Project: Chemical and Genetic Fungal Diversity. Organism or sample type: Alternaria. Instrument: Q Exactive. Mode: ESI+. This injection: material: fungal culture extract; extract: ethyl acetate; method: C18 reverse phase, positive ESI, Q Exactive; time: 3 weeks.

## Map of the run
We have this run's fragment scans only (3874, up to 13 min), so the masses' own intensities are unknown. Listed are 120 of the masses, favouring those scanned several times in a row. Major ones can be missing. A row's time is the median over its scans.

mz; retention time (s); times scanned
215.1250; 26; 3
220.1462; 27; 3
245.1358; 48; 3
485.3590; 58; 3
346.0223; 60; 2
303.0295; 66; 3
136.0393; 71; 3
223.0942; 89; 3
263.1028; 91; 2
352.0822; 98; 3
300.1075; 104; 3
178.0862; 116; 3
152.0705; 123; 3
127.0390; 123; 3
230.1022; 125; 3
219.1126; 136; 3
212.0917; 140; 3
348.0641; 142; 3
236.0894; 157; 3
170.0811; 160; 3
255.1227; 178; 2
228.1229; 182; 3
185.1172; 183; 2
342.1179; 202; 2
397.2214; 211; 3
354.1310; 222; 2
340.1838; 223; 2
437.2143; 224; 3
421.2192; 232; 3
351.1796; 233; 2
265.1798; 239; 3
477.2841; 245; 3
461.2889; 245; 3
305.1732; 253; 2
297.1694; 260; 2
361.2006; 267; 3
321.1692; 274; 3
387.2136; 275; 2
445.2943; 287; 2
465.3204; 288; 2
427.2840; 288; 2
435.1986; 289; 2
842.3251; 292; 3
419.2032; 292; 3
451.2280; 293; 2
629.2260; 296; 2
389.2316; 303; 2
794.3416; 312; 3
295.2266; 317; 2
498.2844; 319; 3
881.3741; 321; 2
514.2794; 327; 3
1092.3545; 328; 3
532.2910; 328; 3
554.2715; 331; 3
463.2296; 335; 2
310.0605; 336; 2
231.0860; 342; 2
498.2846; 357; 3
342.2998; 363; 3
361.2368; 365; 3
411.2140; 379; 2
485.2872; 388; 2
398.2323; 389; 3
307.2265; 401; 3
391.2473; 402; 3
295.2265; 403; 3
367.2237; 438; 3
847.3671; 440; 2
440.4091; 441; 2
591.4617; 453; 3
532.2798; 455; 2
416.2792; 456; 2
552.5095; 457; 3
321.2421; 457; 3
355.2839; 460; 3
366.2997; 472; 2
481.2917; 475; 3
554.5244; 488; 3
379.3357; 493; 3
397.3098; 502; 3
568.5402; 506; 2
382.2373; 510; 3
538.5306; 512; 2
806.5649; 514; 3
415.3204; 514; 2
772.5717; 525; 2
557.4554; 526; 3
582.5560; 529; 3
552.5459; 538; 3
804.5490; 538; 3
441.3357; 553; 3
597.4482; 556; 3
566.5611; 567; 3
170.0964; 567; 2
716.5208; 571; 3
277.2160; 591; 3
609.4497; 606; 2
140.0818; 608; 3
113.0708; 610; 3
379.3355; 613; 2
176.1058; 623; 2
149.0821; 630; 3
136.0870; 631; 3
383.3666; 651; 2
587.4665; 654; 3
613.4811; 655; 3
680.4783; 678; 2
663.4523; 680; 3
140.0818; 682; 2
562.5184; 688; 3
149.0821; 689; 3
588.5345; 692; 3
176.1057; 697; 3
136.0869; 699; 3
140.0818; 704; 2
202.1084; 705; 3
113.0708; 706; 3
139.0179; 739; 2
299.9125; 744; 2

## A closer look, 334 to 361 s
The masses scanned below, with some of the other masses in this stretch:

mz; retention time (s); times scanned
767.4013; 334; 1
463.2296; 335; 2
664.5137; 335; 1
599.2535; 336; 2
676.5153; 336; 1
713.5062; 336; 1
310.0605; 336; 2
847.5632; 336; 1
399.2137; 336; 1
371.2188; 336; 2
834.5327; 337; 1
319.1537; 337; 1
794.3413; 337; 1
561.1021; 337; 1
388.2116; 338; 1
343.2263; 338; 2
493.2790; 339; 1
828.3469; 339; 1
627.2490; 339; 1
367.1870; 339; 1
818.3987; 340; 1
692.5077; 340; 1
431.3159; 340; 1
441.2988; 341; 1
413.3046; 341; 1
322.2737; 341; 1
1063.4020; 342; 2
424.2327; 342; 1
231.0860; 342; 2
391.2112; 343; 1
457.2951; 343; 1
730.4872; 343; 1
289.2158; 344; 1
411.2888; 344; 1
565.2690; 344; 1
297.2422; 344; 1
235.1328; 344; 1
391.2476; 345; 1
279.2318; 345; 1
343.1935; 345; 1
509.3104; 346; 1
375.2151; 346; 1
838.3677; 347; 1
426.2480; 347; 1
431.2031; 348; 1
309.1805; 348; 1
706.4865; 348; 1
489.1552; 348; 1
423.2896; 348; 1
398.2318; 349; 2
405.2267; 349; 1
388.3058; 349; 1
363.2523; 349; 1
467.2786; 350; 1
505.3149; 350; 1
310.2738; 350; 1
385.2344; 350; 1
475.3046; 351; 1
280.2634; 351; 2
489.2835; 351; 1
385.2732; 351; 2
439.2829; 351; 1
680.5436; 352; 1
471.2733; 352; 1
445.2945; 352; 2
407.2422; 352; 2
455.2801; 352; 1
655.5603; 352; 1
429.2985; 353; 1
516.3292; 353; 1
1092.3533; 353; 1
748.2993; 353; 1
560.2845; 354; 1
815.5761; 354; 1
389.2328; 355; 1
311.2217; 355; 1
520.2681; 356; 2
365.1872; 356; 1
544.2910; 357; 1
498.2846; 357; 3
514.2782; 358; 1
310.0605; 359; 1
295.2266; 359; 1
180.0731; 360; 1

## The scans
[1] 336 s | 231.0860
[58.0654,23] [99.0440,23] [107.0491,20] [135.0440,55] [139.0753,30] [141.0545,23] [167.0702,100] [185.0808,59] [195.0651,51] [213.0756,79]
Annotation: Ion formula C10H15O6+; adduct and structure open. Confidence 0.99.
Peaks:
m/z 99.0440 C5H7O2+ (C5H8O4 lost)
m/z 107.0491 C7H7O+ (C3H8O5 lost)
m/z 135.0440 C8H7O2+
m/z 139.0753 C8H11O2+ (C2H4O4 lost)
m/z 141.0545 C7H9O3+ (C3H6O3 lost)
m/z 167.0702 C9H11O3+ (CH2O2 + H2O lost)
m/z 185.0808 C9H13O4+ (CH2O2 lost)
m/z 195.0651 C10H11O4+ (2 H2O lost)
m/z 213.0756 C10H13O5+ (H2O lost)

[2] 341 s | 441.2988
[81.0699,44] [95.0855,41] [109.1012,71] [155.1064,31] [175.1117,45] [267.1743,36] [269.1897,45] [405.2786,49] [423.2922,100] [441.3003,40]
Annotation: Ion formula C28H41O4+; adduct and structure open. Confidence 0.99.
Peaks:
m/z 81.0699 C6H9+
m/z 95.0855 C7H11+
m/z 109.1012 C8H13+
m/z 155.1064 C9H15O2+
m/z 175.1117 C12H15O+
m/z 267.1743 C19H23O+ (C9H18O3 lost)
m/z 269.1897 C19H25O+ (C9H16O3 lost)
m/z 405.2786 C28H37O2+ (2 H2O lost)
m/z 441.3003 precursor

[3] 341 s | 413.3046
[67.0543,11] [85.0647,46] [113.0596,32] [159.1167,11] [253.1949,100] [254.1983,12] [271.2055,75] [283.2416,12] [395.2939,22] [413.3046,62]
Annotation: Ion formula C27H41O3+; adduct and structure open. Confidence 0.99.
Peaks:
m/z 67.0543 C5H7+
m/z 85.0647 C5H9O+
m/z 113.0596 C6H9O2+
m/z 159.1167 C12H15+
m/z 253.1949 C19H25+ (C8H16O3 lost)
m/z 271.2055 C19H27O+ (C8H14O2 lost)
m/z 283.2416 C21H31+ (C6H10O3 lost)
m/z 395.2939 C27H39O2+ (H2O lost)
m/z 413.3046 precursor

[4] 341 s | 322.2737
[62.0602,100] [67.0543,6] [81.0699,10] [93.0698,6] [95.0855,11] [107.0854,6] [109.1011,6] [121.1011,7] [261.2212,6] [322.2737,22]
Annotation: A weak lead: NAE 18:3, C20H35NO2, [M+H]+. Confidence 0.97.
Peaks:
m/z 62.0602 C2H8NO+
m/z 67.0543 C5H7+
m/z 81.0699 C6H9+
m/z 93.0698 C7H9+
m/z 95.0855 C7H11+
m/z 107.0854 C8H11+
m/z 109.1011 C8H13+
m/z 261.2212 C18H29O+ (C2H7NO lost)
m/z 322.2737 precursor

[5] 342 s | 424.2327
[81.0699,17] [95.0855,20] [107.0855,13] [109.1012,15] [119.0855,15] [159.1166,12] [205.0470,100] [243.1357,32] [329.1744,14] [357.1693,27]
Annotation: Ion C22H34NO7+, likely [M+NH4]+ of C22H30O7; structure open. Confidence 0.94.
Peaks:
m/z 81.0699 C6H9+
m/z 95.0855 C7H11+
m/z 107.0855 C8H11+
m/z 109.1012 C8H13+
m/z 119.0855 C9H11+
m/z 159.1166 C12H15+
m/z 329.1744 C20H25O4+
m/z 357.1693 C21H25O5+

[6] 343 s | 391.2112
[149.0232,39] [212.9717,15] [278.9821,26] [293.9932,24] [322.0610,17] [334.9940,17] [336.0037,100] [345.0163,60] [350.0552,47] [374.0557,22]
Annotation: Reads as metal adduct ion. Confidence 0.53.

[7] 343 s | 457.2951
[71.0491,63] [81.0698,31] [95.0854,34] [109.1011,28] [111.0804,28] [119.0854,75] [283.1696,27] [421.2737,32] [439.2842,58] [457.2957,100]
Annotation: Ion formula C28H41O5+; adduct and structure open. Confidence 0.99.
Peaks:
m/z 71.0491 C4H7O+
m/z 81.0698 C6H9+
m/z 95.0854 C7H11+
m/z 109.1011 C8H13+
m/z 111.0804 C7H11O+
m/z 119.0854 C9H11+
m/z 283.1696 C19H23O2+ (C9H18O3 lost)
m/z 421.2737 C28H37O3+ (2 H2O lost)
m/z 439.2842 C28H39O4+ (H2O lost)
m/z 457.2957 precursor

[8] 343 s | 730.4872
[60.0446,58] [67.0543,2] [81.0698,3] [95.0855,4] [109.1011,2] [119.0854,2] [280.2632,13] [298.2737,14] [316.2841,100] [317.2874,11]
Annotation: Formula candidates: C42H68NO9+, score 0.60. Top candidate: [M+H]+ of C42H67NO9. If C42H68NO9+: assigned ions: 316.2841 C18H38NO3+, 298.2737 C18H36NO2+, 280.2632 C18H34NO+, 60.0446 C2H6NO+.

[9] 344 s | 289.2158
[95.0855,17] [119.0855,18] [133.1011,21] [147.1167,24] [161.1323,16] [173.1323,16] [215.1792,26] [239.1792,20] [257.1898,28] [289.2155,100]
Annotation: Ion formula C19H29O2+; adduct and structure open. Confidence 1.00.
Peaks:
m/z 95.0855 C7H11+ (C12H18O2 lost)
m/z 119.0855 C9H11+ (C10H18O2 lost)
m/z 147.1167 C11H15+ (C8H14O2 lost)
m/z 161.1323 C12H17+ (C7H12O2 lost)
m/z 173.1323 C13H17+ (C6H12O2 lost)
m/z 215.1792 C16H23+ (C3H6O2 lost)
m/z 239.1792 C18H23+
m/z 257.1898 C18H25O+ (CH4O lost)
m/z 289.2155 precursor

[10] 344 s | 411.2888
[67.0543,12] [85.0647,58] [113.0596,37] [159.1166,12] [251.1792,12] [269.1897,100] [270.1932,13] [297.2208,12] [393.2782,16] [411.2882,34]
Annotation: Ion formula C27H39O3+; adduct and structure open. Confidence 1.00.
Peaks:
m/z 67.0543 C5H7+
m/z 85.0647 C5H9O+
m/z 113.0596 C6H9O2+
m/z 159.1166 C12H15+
m/z 251.1792 C19H23+ (C8H16O3 lost)
m/z 269.1897 C19H25O+ (C8H14O2 lost)
m/z 297.2208 C21H29O+ (C6H10O2 lost)
m/z 393.2782 C27H37O2+ (H2O lost)
m/z 411.2882 precursor

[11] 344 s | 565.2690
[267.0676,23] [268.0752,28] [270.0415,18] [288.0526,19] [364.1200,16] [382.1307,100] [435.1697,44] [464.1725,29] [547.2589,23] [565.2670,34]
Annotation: Best formula C35H36N2O5 as [M+H]+; not identified further.
Peaks:
m/z 268.0752 C19H10NO+
m/z 364.1200 C24H16N2O2+•
m/z 382.1307 C24H18N2O3+•
m/z 435.1697 C28H23N2O3+ (C7H14O2 lost)
m/z 464.1725 C29H24N2O4+•
m/z 547.2589 C35H35N2O4+ (H2O lost)
m/z 565.2670 precursor

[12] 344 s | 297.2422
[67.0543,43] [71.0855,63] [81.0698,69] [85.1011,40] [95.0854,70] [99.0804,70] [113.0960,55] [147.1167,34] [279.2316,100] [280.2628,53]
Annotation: Ion formula C18H33O3+; adduct and structure open. Confidence 1.00.
Peaks:
m/z 67.0543 C5H7+
m/z 71.0855 C5H11+
m/z 81.0698 C6H9+
m/z 85.1011 C6H13+
m/z 95.0854 C7H11+
m/z 99.0804 C6H11O+ (C12H22O2 lost)
m/z 113.0960 C7H13O+ (C11H20O2 lost)
m/z 147.1167 C11H15+
m/z 279.2316 C18H31O2+ (H2O lost)

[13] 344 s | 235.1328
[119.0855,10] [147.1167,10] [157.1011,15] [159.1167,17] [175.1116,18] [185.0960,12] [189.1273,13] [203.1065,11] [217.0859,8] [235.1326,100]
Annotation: Ion formula C14H19O3+; adduct and structure open. Confidence 1.00.
Peaks:
m/z 119.0855 C9H11+ (C5H8O3 lost)
m/z 147.1167 C11H15+ (C3H4O3 lost)
m/z 157.1011 C12H13+ (C2H6O3 lost)
m/z 159.1167 C12H15+ (C2H4O3 lost)
m/z 175.1116 C12H15O+ (C2H4O2 lost)
m/z 185.0960 C13H13O+
m/z 189.1273 C13H17O+ (CH2O2 lost)
m/z 203.1065 C13H15O2+ (CH4O lost)
m/z 235.1326 precursor

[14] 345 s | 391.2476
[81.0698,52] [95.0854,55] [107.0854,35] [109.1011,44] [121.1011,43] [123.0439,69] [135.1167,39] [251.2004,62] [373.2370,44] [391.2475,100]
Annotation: Ion formula C23H35O5+; adduct and structure open. Confidence 1.00.
Peaks:
m/z 81.0698 C6H9+
m/z 95.0854 C7H11+
m/z 107.0854 C8H11+
m/z 109.1011 C8H13+
m/z 123.0439 C7H7O2+
m/z 135.1167 C10H15+
m/z 251.2004 C16H27O2+ (C7H8O3 lost)
m/z 373.2370 C23H33O4+ (H2O lost)
m/z 391.2475 precursor

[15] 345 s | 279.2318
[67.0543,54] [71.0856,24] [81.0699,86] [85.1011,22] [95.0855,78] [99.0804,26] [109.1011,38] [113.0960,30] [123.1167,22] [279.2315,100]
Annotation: Ion formula C18H31O2+; adduct and structure open. Confidence 1.00. Class: Fatty Acyls.
Peaks:
m/z 67.0543 C5H7+
m/z 71.0856 C5H11+
m/z 81.0699 C6H9+ (C12H22O2 lost)
m/z 85.1011 C6H13+ (C12H18O2 lost)
m/z 95.0855 C7H11+ (C11H20O2 lost)
m/z 99.0804 C6H11O+ (C12H20O lost)
m/z 109.1011 C8H13+ (C10H18O2 lost)
m/z 113.0960 C7H13O+ (C11H18O lost)
m/z 123.1167 C9H15+ (C9H16O2 lost)
m/z 279.2315 precursor

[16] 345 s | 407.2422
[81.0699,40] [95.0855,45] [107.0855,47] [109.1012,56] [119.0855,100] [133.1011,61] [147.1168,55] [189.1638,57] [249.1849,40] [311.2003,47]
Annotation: Ion C23H35O6+, likely [M+H]+ of C23H34O6; structure open. Confidence 0.83.
Peaks:
m/z 81.0699 C6H9+
m/z 95.0855 C7H11+
m/z 107.0855 C8H11+
m/z 109.1012 C8H13+
m/z 119.0855 C9H11+
m/z 147.1168 C11H15+
m/z 189.1638 C14H21+
m/z 249.1849 C16H25O2+ (C7H10O4 lost)
m/z 311.2003 C21H27O2+

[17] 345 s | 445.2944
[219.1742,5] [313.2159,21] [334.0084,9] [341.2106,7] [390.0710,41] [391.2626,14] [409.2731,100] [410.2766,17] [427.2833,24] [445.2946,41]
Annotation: Ion C27H41O5+, likely [M+H]+ of C27H40O5; structure open. Confidence 0.90.
Peaks:
m/z 219.1742 C15H23O+
m/z 313.2159 C21H29O2+ (C6H12O3 lost)
m/z 341.2106 C22H29O3+ (C5H12O2 lost)
m/z 391.2626 C27H35O2+ (3 H2O lost)
m/z 409.2731 C27H37O3+ (2 H2O lost)
m/z 427.2833 C27H39O4+ (H2O lost)
m/z 445.2946 precursor

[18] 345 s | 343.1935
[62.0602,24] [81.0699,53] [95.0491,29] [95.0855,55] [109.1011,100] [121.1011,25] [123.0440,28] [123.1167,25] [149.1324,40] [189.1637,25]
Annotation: Best ion formula, uncertain: C18H31O4S+. Confidence 0.63.
Peaks:
m/z 81.0699 C6H9+
m/z 95.0491 C6H7O+
m/z 95.0855 C7H11+
m/z 109.1011 C8H13+
m/z 123.0440 C7H7O2+
m/z 123.1167 C9H15+
m/z 149.1324 C11H17+ (C7H14O4S lost)
m/z 189.1637 C14H21+ (C4H10O4S lost)

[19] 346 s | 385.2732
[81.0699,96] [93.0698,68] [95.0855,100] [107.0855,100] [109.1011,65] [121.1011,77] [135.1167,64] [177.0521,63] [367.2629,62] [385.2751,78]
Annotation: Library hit: terpestacin; C25H38O4; [M+H-H2O]+; C1(C)=CCCC(C)=CCC2(C)C(=O)C(O)=C(C(C)CO)C2CC=C(C)C(O)CC1.
Peaks:
m/z 81.0699 C6H9+
m/z 93.0698 C7H9+
m/z 95.0855 C7H11+
m/z 107.0855 C8H11+
m/z 109.1011 C8H13+
m/z 135.1167 C10H15+
m/z 367.2629 C25H35O2+ (H2O lost)
m/z 385.2751 precursor

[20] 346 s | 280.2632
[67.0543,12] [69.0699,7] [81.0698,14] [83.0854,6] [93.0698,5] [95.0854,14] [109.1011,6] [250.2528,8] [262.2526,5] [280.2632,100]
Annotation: Ion formula C18H34NO+; adduct and structure open. Confidence 0.99.
Peaks:
m/z 67.0543 C5H7+
m/z 69.0699 C5H9+
m/z 81.0698 C6H9+ (C12H25NO lost)
m/z 83.0854 C6H11+ (C12H23NO lost)
m/z 93.0698 C7H9+ (C11H25NO lost)
m/z 95.0854 C7H11+ (C11H23NO lost)
m/z 109.1011 C8H13+ (C10H21NO lost)
m/z 250.2528 C17H32N+ (CH2O lost)
m/z 262.2526 C18H32N+ (H2O lost)
m/z 280.2632 precursor

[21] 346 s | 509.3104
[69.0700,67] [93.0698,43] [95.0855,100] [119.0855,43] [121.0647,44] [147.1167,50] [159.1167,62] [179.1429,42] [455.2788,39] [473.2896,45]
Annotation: Ion formula C28H45O8+; adduct and structure open. Confidence 1.00.
Peaks:
m/z 69.0700 C5H9+
m/z 93.0698 C7H9+
m/z 95.0855 C7H11+
m/z 119.0855 C9H11+
m/z 121.0647 C8H9O+
m/z 147.1167 C11H15+
m/z 159.1167 C12H15+
m/z 179.1429 C12H19O+
m/z 455.2788 C28H39O5+ (3 H2O lost)
m/z 473.2896 C28H41O6+ (2 H2O lost)

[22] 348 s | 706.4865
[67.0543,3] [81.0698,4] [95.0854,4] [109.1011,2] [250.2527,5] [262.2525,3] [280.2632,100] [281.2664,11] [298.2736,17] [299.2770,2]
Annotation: Formula candidates: C40H68NO9+, score 0.22.

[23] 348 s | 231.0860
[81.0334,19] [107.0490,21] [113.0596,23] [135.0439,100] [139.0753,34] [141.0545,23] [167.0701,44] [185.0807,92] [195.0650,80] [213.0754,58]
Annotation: Ion formula C10H15O6+; adduct and structure open. Confidence 0.99.
Peaks:
m/z 81.0334 C5H5O+ (C5H10O5 lost)
m/z 107.0490 C7H7O+ (C3H8O5 lost)
m/z 113.0596 C6H9O2+ (C4H6O4 lost)
m/z 135.0439 C8H7O2+
m/z 139.0753 C8H11O2+ (C2H4O4 lost)
m/z 141.0545 C7H9O3+ (C3H6O3 lost)
m/z 167.0701 C9H11O3+ (CH2O2 + H2O lost)
m/z 185.0807 C9H13O4+ (CH2O2 lost)
m/z 195.0650 C10H11O4+ (2 H2O lost)
m/z 213.0754 C10H13O5+ (H2O lost)

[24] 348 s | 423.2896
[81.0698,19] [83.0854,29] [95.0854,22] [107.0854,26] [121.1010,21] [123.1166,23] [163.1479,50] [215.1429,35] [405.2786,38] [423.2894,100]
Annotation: Ion formula C28H39O3+; adduct and structure open. Confidence 0.99.
Peaks:
m/z 81.0698 C6H9+
m/z 83.0854 C6H11+
m/z 95.0854 C7H11+
m/z 107.0854 C8H11+
m/z 123.1166 C9H15+
m/z 163.1479 C12H19+
m/z 215.1429 C15H19O+
m/z 405.2786 C28H37O2+ (H2O lost)
m/z 423.2894 precursor

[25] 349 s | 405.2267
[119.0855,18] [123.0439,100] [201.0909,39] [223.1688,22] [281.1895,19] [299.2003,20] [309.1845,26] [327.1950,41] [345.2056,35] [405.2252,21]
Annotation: Ion formula C23H33O6+; adduct and structure open. Confidence 1.00. Class: Prenol lipids.
Peaks:
m/z 119.0855 C9H11+
m/z 123.0439 C7H7O2+
m/z 201.0909 C13H13O2+
m/z 223.1688 C14H23O2+ (C9H10O4 lost)
m/z 281.1895 C20H25O+ (C3H8O5 lost)
m/z 299.2003 C20H27O2+ (C3H6O4 lost)
m/z 309.1845 C21H25O2+
m/z 327.1950 C21H27O3+ (C2H6O3 lost)
m/z 345.2056 C21H29O4+ (C2H4O2 lost)
m/z 405.2252 precursor

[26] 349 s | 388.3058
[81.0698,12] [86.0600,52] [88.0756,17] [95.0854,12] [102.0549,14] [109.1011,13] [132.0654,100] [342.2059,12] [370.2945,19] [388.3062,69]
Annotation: Ion formula C21H42NO5+; adduct and structure open. Confidence 0.95.
Peaks:
m/z 81.0698 C6H9+
m/z 86.0600 C4H8NO+
m/z 88.0756 C4H10NO+
m/z 95.0854 C7H11+
m/z 102.0549 C4H8NO2+
m/z 109.1011 C8H13+
m/z 132.0654 C5H10NO3+
m/z 370.2945 C21H40NO4+ (H2O lost)
m/z 388.3062 precursor

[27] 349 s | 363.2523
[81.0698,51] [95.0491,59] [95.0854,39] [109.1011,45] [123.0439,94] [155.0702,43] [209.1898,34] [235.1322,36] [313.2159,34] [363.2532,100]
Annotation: Ion formula C22H35O4+; adduct and structure open. Confidence 1.00.
Peaks:
m/z 81.0698 C6H9+
m/z 95.0491 C6H7O+
m/z 95.0854 C7H11+
m/z 109.1011 C8H13+
m/z 123.0439 C7H7O2+
m/z 155.0702 C8H11O3+
m/z 209.1898 C14H25O+ (C8H10O3 lost)
m/z 235.1322 C14H19O3+ (C8H16O lost)
m/z 313.2159 C21H29O2+
m/z 363.2532 precursor

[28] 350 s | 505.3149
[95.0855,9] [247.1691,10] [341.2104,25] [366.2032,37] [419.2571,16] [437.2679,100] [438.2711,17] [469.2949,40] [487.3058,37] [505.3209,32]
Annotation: Ion formula C29H45O7+; adduct and structure open. Confidence 0.99.
Peaks:
m/z 95.0855 C7H11+
m/z 247.1691 C16H23O2+
m/z 341.2104 C22H29O3+ (C7H16O4 lost)
m/z 366.2032 C20H30O6+•
m/z 419.2571 C28H35O3+
m/z 437.2679 C28H37O4+
m/z 469.2949 C29H41O5+ (2 H2O lost)
m/z 487.3058 C29H43O6+ (H2O lost)
m/z 505.3209 precursor

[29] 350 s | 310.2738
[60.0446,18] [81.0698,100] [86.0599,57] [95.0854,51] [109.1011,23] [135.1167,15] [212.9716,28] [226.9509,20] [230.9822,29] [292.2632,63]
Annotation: Ion formula C19H36NO2+; adduct and structure open. Confidence 1.00.
Peaks:
m/z 60.0446 C2H6NO+
m/z 81.0698 C6H9+
m/z 86.0599 C4H8NO+
m/z 95.0854 C7H11+
m/z 109.1011 C8H13+
m/z 135.1167 C10H15+ (C9H21NO2 lost)
m/z 292.2632 C19H34NO+ (H2O lost)

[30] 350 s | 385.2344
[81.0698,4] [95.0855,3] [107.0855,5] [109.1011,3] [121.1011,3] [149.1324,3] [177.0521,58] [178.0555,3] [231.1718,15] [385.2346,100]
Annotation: Ion C22H34NaO4+, likely [M+Na]+ of C22H34O4; structure open. Confidence 0.98. Class: Prenol lipids.
Peaks:
m/z 81.0698 C6H9+
m/z 95.0855 C7H11+
m/z 107.0855 C8H11+
m/z 109.1011 C8H13+
m/z 149.1324 C11H17+
m/z 177.0521 C8H10NaO3+
m/z 231.1718 C14H24NaO+ (C8H10O3 lost)
m/z 385.2346 precursor

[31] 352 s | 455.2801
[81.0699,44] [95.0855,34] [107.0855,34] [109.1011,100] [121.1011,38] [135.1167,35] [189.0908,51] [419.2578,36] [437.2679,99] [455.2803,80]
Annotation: Ion formula C28H39O5+; adduct and structure open. Confidence 1.00.
Peaks:
m/z 81.0699 C6H9+
m/z 95.0855 C7H11+
m/z 107.0855 C8H11+
m/z 109.1011 C8H13+
m/z 135.1167 C10H15+
m/z 189.0908 C12H13O2+
m/z 419.2578 C28H35O3+ (2 H2O lost)
m/z 437.2679 C28H37O4+ (H2O lost)
m/z 455.2803 precursor

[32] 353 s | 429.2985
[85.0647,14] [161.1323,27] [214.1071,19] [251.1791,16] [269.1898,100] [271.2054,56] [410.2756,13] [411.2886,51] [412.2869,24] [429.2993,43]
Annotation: Ion formula C27H41O4+; adduct and structure open. Confidence 1.00.
Peaks:
m/z 85.0647 C5H9O+
m/z 161.1323 C12H17+
m/z 251.1791 C19H23+ (C8H18O4 lost)
m/z 269.1898 C19H25O+ (C8H16O3 lost)
m/z 271.2054 C19H27O+ (C8H14O3 lost)
m/z 411.2886 C27H39O3+ (H2O lost)
m/z 429.2993 precursor

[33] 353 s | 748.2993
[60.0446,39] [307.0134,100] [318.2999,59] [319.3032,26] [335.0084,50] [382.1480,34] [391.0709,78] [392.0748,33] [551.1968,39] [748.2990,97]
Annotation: Formula candidates: C37H50NO13S+, score 0.66. Top candidate: [M+H]+ of C37H49NO13S. If C37H50NO13S+: assigned ions: 382.1480 C22H24NO3S+, 318.2999 C18H40NO3+, 60.0446 C2H6NO+.

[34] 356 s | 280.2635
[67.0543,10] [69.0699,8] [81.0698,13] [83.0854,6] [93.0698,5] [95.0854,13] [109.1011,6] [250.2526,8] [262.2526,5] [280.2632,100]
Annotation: Ion formula C18H34NO+; adduct and structure open. Confidence 0.99.
Peaks:
m/z 67.0543 C5H7+
m/z 69.0699 C5H9+
m/z 81.0698 C6H9+ (C12H25NO lost)
m/z 83.0854 C6H11+ (C12H23NO lost)
m/z 93.0698 C7H9+ (C11H25NO lost)
m/z 95.0854 C7H11+ (C11H23NO lost)
m/z 109.1011 C8H13+ (C10H21NO lost)
m/z 250.2526 C17H32N+ (CH2O lost)
m/z 262.2526 C18H32N+ (H2O lost)
m/z 280.2632 precursor

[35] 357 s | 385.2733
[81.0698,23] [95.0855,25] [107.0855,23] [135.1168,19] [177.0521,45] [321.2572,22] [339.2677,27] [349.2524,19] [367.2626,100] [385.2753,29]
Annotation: Ion formula C25H37O3+; adduct and structure open. Confidence 1.00.
Peaks:
m/z 81.0698 C6H9+
m/z 95.0855 C7H11+
m/z 107.0855 C8H11+
m/z 135.1168 C10H15+
m/z 321.2572 C24H33+ (CH2O2 + H2O lost)
m/z 339.2677 C24H35O+ (CH2O2 lost)
m/z 349.2524 C25H33O+ (2 H2O lost)
m/z 367.2626 C25H35O2+ (H2O lost)
m/z 385.2753 precursor

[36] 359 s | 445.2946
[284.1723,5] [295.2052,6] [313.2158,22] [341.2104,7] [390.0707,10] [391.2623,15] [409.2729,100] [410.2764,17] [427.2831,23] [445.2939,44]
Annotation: Ion formula C27H41O5+; adduct and structure open. Confidence 1.00.
Peaks:
m/z 295.2052 C21H27O+ (C6H14O4 lost)
m/z 313.2158 C21H29O2+ (C6H12O3 lost)
m/z 341.2104 C22H29O3+ (C5H12O2 lost)
m/z 391.2623 C27H35O2+ (3 H2O lost)
m/z 409.2729 C27H37O3+ (2 H2O lost)
m/z 427.2831 C27H39O4+ (H2O lost)
m/z 445.2939 precursor

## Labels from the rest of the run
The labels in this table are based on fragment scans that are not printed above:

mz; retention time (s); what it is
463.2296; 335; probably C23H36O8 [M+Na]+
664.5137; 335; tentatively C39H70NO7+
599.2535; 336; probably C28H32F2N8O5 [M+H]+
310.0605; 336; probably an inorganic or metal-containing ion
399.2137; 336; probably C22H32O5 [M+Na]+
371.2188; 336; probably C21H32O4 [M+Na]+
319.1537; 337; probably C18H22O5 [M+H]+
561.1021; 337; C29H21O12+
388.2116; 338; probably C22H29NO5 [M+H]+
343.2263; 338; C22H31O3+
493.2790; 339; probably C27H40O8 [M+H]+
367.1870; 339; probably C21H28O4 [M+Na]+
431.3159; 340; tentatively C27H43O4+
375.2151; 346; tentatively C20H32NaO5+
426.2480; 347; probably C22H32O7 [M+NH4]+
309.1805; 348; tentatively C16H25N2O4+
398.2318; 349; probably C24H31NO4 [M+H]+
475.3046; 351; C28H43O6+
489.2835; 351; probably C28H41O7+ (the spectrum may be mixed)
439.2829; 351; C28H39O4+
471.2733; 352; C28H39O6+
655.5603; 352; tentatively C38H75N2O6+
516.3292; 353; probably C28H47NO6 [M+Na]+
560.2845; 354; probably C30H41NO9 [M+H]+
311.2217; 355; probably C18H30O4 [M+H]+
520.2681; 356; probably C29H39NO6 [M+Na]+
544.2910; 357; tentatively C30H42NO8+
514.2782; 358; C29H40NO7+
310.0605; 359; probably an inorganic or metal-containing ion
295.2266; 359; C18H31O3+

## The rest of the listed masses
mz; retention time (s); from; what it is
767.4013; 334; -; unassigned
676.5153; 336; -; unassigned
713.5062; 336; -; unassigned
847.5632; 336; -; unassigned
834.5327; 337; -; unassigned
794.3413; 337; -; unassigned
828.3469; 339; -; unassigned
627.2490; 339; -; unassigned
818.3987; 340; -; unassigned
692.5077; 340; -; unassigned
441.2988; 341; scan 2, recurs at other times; C28H41O4+ (perhaps background, or a peak's tail)
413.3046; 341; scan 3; C27H41O3+
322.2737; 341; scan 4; tentatively NAE 18:3, C20H35NO2 [M+H]+
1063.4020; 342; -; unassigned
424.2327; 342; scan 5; probably C22H30O7 [M+NH4]+
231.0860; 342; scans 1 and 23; C10H15O6+
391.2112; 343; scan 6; probably a metal adduct ion
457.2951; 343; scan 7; C28H41O5+
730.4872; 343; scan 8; unassigned
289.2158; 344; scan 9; C19H29O2+
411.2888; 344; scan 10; C27H39O3+
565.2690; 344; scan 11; probably C35H36N2O5 [M+H]+
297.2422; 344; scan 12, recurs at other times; C18H33O3+ (perhaps background, or a peak's tail)
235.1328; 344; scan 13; C14H19O3+
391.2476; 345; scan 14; C23H35O5+
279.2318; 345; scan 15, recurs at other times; C18H31O2+ (perhaps background, or a peak's tail)
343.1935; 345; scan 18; tentatively C18H31O4S+
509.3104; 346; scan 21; C28H45O8+
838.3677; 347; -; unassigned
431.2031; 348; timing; probably [M+Na]+ of the molecule that gives 426.2480 (C22H32O7)
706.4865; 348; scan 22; unassigned
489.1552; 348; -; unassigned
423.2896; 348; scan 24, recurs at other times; C28H39O3+ (perhaps background, or a peak's tail)
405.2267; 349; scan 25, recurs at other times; C23H33O6+ (perhaps background, or a peak's tail)
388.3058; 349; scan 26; C21H42NO5+
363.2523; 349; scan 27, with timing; probably [M+H]+ of the molecule that gives 385.2344 (C22H34O4)
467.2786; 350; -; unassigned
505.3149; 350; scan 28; C29H45O7+
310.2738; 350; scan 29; C19H36NO2+
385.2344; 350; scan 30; probably C22H34O4 [M+Na]+
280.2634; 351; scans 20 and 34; C18H34NO+
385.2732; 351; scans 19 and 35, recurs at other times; putatively terpestacin, C25H38O4 [M+H-H2O]+ (perhaps background, or a peak's tail)
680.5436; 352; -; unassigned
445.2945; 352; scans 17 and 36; probably C27H40O5 [M+H]+
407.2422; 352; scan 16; probably C23H34O6 [M+H]+
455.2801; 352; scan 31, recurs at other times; C28H39O5+ (perhaps background, or a peak's tail)
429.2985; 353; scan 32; C27H41O4+
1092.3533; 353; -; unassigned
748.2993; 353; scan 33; unassigned
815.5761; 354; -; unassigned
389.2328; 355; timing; probably [M+H-H2O]+ of the molecule that gives 407.2422 (C23H34O6)
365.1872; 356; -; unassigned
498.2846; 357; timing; probably [M+H]+ of the molecule that gives 520.2681 (C29H39NO6)
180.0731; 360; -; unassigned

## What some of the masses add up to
- At 347 s, 2 masses probably come from one molecule, C22H32O7: 426.2480 [M+NH4]+ and 431.2031 [M+Na]+.
- At 350 s, 2 masses probably come from one molecule, C22H34O4: 385.2344 [M+Na]+ and 363.2523 [M+H]+.
- At 352 s, 2 masses probably come from one molecule, C23H34O6: 407.2422 [M+H]+ and 389.2328 [M+H-H2O]+.
- At 356 s, 2 masses probably come from one molecule, C29H39NO6: 520.2681 [M+Na]+ and 498.2846 [M+H]+.